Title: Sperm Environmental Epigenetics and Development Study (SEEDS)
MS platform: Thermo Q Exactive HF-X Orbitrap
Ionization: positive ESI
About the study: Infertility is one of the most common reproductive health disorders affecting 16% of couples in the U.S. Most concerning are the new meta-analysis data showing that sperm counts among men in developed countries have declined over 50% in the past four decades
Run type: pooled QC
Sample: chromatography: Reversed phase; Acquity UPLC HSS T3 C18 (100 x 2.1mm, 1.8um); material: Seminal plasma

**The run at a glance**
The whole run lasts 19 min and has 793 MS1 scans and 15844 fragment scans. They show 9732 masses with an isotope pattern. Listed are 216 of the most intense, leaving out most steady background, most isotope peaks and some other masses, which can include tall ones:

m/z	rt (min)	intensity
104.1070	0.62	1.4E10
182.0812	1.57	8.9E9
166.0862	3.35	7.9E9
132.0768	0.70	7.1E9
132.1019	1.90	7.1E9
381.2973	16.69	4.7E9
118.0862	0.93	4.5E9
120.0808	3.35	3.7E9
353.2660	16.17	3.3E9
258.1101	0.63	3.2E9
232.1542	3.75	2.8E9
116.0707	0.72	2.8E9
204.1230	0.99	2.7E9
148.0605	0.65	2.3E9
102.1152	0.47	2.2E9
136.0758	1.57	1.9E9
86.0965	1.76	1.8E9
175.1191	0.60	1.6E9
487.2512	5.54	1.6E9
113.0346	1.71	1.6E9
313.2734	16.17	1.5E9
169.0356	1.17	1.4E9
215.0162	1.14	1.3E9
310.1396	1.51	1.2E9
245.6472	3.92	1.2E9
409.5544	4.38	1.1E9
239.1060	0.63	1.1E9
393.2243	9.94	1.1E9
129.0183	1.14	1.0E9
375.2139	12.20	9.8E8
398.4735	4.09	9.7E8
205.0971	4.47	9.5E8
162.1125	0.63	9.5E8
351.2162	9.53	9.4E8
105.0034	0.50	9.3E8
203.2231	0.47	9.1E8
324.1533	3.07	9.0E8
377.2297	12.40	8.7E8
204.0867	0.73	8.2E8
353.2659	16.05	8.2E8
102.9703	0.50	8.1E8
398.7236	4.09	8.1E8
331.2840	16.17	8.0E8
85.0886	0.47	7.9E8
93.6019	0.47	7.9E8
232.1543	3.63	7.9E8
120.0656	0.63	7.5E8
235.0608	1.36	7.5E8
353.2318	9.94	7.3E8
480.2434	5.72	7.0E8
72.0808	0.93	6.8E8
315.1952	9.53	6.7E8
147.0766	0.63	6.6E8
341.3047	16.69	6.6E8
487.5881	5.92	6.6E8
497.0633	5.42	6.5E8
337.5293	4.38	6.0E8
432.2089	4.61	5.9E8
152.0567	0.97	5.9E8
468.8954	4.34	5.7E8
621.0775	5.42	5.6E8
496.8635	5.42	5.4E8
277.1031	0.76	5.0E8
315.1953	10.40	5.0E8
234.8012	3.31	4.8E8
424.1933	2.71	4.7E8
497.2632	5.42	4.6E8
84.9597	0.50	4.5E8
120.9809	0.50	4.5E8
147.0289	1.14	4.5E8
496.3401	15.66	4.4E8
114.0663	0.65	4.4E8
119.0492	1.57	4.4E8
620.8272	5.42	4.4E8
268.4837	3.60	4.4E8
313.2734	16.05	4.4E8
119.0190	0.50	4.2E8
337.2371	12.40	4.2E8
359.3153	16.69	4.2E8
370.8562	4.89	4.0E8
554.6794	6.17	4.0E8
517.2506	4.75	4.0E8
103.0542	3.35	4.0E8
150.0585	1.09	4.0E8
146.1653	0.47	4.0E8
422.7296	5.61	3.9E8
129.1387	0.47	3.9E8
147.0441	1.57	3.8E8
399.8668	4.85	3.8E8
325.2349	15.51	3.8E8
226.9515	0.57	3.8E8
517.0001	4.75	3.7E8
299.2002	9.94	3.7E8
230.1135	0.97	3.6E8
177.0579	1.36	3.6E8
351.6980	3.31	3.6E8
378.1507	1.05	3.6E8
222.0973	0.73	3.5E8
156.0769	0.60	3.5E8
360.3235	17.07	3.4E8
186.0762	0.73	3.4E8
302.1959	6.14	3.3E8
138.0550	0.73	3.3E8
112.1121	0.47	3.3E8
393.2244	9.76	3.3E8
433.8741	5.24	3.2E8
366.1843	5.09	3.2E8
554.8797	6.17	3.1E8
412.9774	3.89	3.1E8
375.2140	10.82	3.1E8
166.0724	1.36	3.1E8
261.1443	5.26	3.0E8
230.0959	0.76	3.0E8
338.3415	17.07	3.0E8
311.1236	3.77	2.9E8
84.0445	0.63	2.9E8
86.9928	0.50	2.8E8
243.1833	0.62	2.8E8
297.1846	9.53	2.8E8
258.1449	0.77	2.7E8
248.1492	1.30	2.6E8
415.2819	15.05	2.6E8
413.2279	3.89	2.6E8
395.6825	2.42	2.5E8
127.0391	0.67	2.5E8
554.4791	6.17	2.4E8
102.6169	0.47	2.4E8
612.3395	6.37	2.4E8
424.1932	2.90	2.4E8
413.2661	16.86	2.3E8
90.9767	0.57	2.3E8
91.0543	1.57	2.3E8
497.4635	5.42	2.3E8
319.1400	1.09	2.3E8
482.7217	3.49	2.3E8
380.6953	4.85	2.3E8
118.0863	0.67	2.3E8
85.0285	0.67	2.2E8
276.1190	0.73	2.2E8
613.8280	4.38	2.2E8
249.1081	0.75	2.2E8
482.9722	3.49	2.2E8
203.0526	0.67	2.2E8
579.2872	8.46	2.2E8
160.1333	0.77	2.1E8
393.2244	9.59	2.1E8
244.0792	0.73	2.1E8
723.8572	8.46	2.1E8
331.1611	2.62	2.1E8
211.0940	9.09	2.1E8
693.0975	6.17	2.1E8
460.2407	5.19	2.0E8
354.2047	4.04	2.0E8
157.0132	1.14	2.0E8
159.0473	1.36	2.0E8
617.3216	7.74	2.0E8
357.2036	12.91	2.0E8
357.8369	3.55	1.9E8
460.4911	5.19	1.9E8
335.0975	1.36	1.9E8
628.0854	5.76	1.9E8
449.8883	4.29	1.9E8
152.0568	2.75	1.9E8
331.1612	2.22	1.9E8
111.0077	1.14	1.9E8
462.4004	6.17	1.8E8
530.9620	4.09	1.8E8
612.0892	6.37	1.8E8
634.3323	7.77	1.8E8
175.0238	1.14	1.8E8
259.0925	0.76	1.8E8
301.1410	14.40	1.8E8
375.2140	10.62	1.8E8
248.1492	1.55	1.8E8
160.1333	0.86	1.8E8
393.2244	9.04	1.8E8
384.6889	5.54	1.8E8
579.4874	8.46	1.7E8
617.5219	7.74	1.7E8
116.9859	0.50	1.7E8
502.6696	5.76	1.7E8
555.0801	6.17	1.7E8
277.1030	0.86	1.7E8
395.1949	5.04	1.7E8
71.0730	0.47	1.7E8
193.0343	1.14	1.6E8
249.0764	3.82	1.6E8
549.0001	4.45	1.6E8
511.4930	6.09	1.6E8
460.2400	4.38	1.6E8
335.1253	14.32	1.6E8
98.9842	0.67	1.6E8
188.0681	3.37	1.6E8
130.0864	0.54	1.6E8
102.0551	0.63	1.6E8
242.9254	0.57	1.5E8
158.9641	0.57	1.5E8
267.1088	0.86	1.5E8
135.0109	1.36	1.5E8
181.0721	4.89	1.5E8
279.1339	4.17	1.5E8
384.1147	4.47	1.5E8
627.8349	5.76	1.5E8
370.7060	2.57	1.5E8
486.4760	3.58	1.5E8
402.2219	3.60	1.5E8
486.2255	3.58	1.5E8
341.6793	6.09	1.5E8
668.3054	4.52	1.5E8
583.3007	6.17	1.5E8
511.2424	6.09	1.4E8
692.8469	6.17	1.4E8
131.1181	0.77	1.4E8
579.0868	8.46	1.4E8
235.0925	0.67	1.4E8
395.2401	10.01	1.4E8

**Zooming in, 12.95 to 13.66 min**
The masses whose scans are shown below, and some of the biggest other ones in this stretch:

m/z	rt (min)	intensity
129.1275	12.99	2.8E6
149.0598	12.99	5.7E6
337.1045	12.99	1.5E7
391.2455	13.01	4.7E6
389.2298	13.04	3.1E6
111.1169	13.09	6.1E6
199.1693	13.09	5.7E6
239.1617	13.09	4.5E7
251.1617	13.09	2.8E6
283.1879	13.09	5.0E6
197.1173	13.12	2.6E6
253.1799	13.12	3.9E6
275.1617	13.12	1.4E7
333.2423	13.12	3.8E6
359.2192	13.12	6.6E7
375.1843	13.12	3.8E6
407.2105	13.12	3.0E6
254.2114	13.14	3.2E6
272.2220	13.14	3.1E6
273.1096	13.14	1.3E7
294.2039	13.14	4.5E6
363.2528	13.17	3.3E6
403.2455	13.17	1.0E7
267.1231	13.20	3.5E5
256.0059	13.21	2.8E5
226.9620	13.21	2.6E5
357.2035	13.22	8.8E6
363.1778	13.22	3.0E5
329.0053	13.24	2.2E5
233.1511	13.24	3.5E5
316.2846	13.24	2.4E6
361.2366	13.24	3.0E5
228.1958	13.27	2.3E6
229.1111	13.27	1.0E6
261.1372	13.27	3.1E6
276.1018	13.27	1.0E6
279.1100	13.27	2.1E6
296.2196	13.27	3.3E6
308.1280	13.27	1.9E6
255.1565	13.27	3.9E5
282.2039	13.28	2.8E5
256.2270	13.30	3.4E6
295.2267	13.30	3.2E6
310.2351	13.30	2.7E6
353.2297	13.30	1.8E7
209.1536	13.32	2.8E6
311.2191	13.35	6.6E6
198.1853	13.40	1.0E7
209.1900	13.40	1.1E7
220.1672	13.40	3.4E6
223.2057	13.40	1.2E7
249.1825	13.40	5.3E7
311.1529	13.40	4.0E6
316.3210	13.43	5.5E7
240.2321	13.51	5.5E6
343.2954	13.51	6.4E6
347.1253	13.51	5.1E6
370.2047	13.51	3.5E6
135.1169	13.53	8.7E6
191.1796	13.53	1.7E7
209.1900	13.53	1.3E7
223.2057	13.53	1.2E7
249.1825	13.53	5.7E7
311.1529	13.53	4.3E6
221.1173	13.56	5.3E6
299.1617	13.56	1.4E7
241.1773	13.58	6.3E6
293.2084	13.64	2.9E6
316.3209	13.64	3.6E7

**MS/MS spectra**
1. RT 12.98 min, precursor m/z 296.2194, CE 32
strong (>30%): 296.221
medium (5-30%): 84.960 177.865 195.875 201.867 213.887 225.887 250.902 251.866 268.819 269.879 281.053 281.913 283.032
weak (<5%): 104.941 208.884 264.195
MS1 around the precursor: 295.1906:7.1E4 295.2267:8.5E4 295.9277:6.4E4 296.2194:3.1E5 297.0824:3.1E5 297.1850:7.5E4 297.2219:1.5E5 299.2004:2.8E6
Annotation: Likely inorganic or metal-containing ion.

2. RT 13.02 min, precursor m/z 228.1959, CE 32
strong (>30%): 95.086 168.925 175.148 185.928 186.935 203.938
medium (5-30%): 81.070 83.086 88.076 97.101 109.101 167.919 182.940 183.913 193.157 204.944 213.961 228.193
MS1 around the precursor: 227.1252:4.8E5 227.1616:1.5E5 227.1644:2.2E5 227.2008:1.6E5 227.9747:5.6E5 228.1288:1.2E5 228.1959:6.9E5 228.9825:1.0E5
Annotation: Ion formula C13H26NO2+; adduct and structure open. Another ion of the same compound would help confirm this. Some main peaks are unassigned, so the spectrum may be mixed. The spectrum may be mixed.

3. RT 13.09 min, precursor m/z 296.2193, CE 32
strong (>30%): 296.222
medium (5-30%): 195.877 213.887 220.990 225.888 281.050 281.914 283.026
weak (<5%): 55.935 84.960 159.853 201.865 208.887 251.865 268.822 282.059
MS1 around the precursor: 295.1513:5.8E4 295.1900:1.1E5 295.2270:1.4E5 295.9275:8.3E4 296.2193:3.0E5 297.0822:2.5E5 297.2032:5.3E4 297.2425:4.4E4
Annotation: Likely inorganic or metal-containing ion.

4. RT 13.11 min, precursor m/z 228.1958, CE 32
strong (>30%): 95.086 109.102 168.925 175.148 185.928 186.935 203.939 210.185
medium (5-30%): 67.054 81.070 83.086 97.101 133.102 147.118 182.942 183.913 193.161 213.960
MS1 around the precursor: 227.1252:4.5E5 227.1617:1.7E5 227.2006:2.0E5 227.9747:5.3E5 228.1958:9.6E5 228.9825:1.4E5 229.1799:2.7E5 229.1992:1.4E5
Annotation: Neutral losses: H2O to 210.185. Ion formula C13H26NO2+; adduct and structure open.

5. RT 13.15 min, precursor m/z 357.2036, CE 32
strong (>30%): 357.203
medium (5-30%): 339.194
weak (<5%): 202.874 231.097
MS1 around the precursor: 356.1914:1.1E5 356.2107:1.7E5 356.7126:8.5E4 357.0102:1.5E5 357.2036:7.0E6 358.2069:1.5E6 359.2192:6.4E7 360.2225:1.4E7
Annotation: Neutral losses: H2O to 339.194. Tentative composition C20H30NaO4+. This scan alone may not settle the call.

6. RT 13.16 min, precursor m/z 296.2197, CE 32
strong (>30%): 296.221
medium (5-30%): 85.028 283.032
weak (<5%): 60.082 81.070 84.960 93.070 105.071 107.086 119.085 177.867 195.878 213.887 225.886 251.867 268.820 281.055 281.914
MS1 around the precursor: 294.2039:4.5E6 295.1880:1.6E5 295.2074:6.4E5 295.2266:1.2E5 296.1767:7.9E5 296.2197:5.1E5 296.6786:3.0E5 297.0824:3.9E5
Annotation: Assigned ions: 107.086 C8H11+, 93.070 C7H9+, 85.028 C4H5O2+, 60.082 C3H10N+. Tentative composition C17H30NO3+. The spectrum may be mixed.

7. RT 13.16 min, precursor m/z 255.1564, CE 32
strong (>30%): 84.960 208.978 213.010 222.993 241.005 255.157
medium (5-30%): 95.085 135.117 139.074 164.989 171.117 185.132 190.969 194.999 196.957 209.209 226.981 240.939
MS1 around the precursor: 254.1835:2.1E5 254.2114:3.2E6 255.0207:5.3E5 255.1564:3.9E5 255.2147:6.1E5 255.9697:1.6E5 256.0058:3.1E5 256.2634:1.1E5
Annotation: Unassigned. The spectrum may be mixed.

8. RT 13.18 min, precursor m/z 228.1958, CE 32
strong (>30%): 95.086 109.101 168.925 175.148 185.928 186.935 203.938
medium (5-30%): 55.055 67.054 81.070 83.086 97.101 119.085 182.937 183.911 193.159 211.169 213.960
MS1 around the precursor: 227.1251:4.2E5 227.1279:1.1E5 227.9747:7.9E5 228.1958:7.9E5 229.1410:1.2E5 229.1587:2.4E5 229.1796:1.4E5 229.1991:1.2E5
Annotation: Ion formula C13H26NO2+; adduct and structure open. Some main peaks are unassigned, so the spectrum may be mixed. The spectrum may be mixed.

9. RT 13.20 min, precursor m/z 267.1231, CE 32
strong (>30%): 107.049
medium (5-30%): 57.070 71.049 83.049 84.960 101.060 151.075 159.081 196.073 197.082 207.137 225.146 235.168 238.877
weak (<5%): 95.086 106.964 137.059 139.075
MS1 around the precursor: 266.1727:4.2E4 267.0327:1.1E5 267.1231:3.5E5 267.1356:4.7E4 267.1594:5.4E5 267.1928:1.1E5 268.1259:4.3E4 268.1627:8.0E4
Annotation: Assigned ions: 197.082 C10H13O4+, 151.075 C9H11O2+, 107.049 C7H7O+, 83.049 C5H7O+. Likely formula C14H18O5 ([M+H]+, ion C14H19O5+). The spectrum may be mixed.

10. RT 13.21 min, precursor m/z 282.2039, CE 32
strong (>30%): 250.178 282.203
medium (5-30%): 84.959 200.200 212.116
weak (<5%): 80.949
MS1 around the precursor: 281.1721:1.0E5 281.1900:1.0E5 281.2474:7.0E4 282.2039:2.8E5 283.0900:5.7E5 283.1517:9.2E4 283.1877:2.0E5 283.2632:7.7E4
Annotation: Neutral losses: CH4O to 250.178.

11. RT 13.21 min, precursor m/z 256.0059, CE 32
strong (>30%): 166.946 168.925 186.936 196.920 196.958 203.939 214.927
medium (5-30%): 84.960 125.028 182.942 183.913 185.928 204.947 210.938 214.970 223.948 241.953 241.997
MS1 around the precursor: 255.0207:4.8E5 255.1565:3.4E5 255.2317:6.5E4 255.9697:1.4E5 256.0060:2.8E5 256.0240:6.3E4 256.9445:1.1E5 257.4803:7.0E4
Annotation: Likely inorganic or metal-containing ion. The spectrum may be mixed.

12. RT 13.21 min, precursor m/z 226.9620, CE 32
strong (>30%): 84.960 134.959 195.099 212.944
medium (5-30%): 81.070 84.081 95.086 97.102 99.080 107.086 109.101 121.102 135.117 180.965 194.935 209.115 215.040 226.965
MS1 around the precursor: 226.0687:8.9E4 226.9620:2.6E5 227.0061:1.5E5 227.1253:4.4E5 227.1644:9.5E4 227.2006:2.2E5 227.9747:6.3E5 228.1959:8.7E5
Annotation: No confident match or formula. The spectrum may be mixed.

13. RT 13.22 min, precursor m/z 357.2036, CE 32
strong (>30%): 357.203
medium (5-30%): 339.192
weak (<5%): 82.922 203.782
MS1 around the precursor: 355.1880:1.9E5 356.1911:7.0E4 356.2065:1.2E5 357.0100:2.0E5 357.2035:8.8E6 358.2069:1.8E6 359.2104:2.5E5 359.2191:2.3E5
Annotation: Tentative composition C20H30NaO4+.

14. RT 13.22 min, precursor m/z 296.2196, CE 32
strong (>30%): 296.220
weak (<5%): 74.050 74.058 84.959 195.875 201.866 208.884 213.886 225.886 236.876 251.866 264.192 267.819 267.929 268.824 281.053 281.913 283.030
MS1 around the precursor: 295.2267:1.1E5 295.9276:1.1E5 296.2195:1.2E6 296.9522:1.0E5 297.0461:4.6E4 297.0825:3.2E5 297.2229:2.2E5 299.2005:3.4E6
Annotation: Likely inorganic or metal-containing ion. This scan alone may not settle the call.

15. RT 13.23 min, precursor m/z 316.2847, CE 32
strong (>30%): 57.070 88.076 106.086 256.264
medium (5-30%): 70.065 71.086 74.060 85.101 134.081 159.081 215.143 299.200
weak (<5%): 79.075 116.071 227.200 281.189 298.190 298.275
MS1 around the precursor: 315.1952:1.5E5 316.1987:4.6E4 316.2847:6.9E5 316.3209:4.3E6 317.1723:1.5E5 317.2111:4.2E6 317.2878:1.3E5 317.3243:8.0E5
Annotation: Ion formula C18H38NO3+; adduct and structure open.
Ranked candidates for C18H37NO3 [M+H]+:
- N,N-bis(2-hydroxyethyl)tetradecanamide, CCCCCCCCCCCCCC(=O)N(CCO)CCO 25%
- not listed 75%

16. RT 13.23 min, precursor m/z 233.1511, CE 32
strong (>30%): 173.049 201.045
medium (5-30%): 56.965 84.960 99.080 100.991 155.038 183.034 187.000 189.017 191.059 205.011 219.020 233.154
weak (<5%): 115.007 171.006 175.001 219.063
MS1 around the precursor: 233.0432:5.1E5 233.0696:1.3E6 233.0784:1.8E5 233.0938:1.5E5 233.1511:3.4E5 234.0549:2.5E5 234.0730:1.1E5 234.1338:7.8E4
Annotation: Ion formula C13H22NaO2+; adduct and structure open. Another ion of the same compound would help confirm this. Some main peaks are unassigned, so the spectrum may be mixed. The spectrum may be mixed.

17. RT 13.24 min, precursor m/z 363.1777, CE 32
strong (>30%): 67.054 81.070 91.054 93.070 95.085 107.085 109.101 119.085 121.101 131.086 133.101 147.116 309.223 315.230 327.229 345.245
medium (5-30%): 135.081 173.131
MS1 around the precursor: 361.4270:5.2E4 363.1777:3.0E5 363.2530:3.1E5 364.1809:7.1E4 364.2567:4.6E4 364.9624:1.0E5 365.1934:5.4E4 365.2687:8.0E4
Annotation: By mass alone: 119.085 C9H11+, 107.085 C8H11+, 93.070 C7H9+, 81.070 C6H9+, 67.054 C5H7+. The spectrum may be mixed.

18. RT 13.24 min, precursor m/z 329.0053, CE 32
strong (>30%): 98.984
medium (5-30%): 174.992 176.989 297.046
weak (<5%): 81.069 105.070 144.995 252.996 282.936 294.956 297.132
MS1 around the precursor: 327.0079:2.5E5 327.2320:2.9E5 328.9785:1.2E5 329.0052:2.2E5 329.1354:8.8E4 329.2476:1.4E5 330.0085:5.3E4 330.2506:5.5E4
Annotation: Likely formula C9H18Cl3O4P ([M+H]+, ion C9H19Cl3O4P+). The selected precursor is its M+2 isotope peak. The spectrum may be mixed.

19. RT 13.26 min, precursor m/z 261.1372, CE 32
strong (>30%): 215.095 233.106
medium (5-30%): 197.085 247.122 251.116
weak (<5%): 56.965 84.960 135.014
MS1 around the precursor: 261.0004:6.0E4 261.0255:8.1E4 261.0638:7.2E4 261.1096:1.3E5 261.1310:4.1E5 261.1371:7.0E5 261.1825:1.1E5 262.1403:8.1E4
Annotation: Likely metal adduct ion. The spectrum may be mixed.

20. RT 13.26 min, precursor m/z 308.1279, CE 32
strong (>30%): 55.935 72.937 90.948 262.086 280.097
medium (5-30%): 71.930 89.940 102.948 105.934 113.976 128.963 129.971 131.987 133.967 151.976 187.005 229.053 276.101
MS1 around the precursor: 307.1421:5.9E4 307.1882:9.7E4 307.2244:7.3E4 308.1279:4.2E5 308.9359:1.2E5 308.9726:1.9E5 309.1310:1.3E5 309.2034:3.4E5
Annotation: Probably not a sample metabolite as such: iron adduct ion, FeC12H28O5+.

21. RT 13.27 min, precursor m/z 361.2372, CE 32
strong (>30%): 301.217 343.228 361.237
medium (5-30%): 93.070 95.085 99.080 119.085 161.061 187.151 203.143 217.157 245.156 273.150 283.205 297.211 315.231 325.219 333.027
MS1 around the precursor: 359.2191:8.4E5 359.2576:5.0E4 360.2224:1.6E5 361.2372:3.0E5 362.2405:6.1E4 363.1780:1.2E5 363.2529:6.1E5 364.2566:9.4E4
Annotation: Ion formula C22H33O4+; adduct and structure open.
Ranked candidates for C22H32O4 [M+H]+:
- CC1CC2C3CCC4CC(=O)CCC4(C)C3=CCC2(C)C1(O)C(=O)CO 13%
- CC(=O)OC1CCC2C3CCC4CC=C(C(=O)O)CC4(C)C3CCC12C 4%
- not listed 83%

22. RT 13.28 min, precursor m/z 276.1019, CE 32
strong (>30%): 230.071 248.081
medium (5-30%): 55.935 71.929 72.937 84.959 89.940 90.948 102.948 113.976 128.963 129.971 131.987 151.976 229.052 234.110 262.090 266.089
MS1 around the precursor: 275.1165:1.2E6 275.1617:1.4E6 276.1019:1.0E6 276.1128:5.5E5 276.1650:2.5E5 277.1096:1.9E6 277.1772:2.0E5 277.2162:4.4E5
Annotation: Probably not a sample metabolite as such: iron adduct ion, FeC11H24O4+.

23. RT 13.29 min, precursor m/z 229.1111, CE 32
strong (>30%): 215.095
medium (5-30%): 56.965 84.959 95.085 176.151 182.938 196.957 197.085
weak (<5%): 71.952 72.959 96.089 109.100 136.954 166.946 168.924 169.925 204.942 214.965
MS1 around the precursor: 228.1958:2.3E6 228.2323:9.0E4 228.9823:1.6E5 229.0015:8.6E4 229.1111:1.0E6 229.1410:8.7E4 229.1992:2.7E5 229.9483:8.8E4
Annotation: Neutral losses: CH4O to 197.085. By mass alone: 95.085 C7H11+.

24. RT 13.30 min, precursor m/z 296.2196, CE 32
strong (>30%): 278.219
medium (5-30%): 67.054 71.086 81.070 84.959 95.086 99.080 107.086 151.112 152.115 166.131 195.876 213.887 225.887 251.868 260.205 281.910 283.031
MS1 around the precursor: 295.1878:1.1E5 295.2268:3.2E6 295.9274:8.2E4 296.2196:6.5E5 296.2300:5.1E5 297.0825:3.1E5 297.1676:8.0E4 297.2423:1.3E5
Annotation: Likely inorganic or metal-containing ion. This scan alone may not settle the call.

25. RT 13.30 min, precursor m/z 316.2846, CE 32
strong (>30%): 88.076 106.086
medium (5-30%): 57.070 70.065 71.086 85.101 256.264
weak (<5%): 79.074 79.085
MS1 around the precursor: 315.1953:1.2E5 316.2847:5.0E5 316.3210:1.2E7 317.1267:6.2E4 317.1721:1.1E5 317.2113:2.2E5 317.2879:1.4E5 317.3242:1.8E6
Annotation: Likely formula C18H37NO3 ([M+H]+, ion C18H38NO3+). The spectrum may be mixed.
Ranked candidates for C18H37NO3 [M+H]+:
- N,N-bis(2-hydroxyethyl)tetradecanamide, CCCCCCCCCCCCCC(=O)N(CCO)CCO 25%
- not listed 75%

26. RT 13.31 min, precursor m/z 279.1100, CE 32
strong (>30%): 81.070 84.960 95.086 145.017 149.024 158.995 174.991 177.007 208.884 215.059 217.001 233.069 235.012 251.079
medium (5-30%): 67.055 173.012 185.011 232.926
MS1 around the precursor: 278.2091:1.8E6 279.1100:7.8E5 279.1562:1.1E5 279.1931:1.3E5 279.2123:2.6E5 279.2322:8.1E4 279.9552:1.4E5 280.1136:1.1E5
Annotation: Neutral losses: C2H4 to 251.079, C2H6O to 233.069. By mass alone: 95.086 C7H11+, 81.070 C6H9+, 67.055 C5H7+. The spectrum may be mixed.

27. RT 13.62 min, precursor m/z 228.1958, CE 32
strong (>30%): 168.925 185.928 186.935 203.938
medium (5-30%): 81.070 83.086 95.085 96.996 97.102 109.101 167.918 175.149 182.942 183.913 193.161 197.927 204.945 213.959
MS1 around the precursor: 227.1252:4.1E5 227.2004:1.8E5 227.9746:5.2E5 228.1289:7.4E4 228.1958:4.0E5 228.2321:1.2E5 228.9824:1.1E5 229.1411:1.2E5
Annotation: Tentative composition C13H26NO2+. This spectrum alone may not be enough to confirm it. Some main peaks are unassigned, so the spectrum may be mixed. The spectrum may be mixed.

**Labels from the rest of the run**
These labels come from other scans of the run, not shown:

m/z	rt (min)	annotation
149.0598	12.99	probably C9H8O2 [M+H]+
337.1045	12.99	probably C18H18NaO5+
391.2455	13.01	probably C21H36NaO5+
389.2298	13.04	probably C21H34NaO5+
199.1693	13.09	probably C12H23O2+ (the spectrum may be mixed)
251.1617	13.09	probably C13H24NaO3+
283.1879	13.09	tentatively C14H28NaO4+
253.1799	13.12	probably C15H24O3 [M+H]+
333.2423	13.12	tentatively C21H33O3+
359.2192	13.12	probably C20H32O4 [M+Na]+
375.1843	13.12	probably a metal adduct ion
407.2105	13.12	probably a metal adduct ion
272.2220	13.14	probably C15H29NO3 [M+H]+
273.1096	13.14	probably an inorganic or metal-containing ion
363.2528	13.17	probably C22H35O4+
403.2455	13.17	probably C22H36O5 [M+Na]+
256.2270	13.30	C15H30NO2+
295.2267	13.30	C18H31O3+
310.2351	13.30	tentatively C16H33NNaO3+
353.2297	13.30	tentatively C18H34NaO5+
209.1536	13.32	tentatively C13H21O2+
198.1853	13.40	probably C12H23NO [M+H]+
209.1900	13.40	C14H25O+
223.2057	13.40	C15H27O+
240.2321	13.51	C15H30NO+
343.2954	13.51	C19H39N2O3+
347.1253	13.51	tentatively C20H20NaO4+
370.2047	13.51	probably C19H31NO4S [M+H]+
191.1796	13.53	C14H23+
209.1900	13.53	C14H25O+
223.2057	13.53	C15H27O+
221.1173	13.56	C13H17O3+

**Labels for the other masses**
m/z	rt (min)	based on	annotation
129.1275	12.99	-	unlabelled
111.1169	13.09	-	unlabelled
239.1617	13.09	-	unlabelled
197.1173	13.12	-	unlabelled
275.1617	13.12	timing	probably [M+Na]+ of the molecule that gives 253.1799 (C15H24O3)
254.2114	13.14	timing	probably [M+H-H2O]+ of the molecule that gives 272.2220 (C15H29NO3)
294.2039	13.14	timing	probably [M+Na]+ of the molecule that gives 272.2220 (C15H29NO3)
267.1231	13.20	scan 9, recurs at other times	probably C14H18O5 [M+H]+ (the spectrum may be mixed) (perhaps background, or a peak's tail)
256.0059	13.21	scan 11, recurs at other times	probably an inorganic or metal-containing ion (perhaps background, or a peak's tail)
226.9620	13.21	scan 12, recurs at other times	unlabelled (perhaps background, or a peak's tail)
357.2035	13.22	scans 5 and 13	tentatively C20H30NaO4+
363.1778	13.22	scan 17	unlabelled
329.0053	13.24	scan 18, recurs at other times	perhaps an isotope peak of C9H19Cl3O4P+ (perhaps background, or a peak's tail)
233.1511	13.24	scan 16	probably C13H22NaO2+ (the spectrum may be mixed)
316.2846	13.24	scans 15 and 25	probably C18H37NO3 [M+H]+ (the spectrum may be mixed)
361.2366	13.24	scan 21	C22H33O4+
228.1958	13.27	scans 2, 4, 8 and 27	probably C13H26NO2+ (the spectrum may be mixed)
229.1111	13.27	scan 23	unlabelled
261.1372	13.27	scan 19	probably a metal adduct ion
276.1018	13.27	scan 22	probably an iron adduct ion
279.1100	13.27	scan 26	unlabelled
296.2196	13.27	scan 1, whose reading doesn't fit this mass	unlabelled
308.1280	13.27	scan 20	probably an iron adduct ion
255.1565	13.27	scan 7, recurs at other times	unlabelled (perhaps background, or a peak's tail)
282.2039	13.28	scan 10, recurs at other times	unlabelled (perhaps background, or a peak's tail)
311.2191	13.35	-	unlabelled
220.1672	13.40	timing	probably [M+Na]+ of the molecule that gives 198.1853 (C12H23NO)
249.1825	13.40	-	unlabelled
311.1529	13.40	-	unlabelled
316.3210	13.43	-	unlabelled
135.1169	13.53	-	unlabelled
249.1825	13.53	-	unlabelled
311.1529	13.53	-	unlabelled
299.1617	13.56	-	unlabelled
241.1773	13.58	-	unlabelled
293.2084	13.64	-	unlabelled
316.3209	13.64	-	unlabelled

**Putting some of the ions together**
- At 13.12 min, 2 masses probably come from one molecule, C15H24O3: 253.1799 [M+H]+ and 275.1617 [M+Na]+.
- At 13.14 min, 3 masses probably come from one molecule, C15H29NO3: 272.2220 [M+H]+, 294.2039 [M+Na]+ and 254.2114 [M+H-H2O]+.
- At 13.40 min, 2 masses probably come from one molecule, C12H23NO: 198.1853 [M+H]+ and 220.1672 [M+Na]+.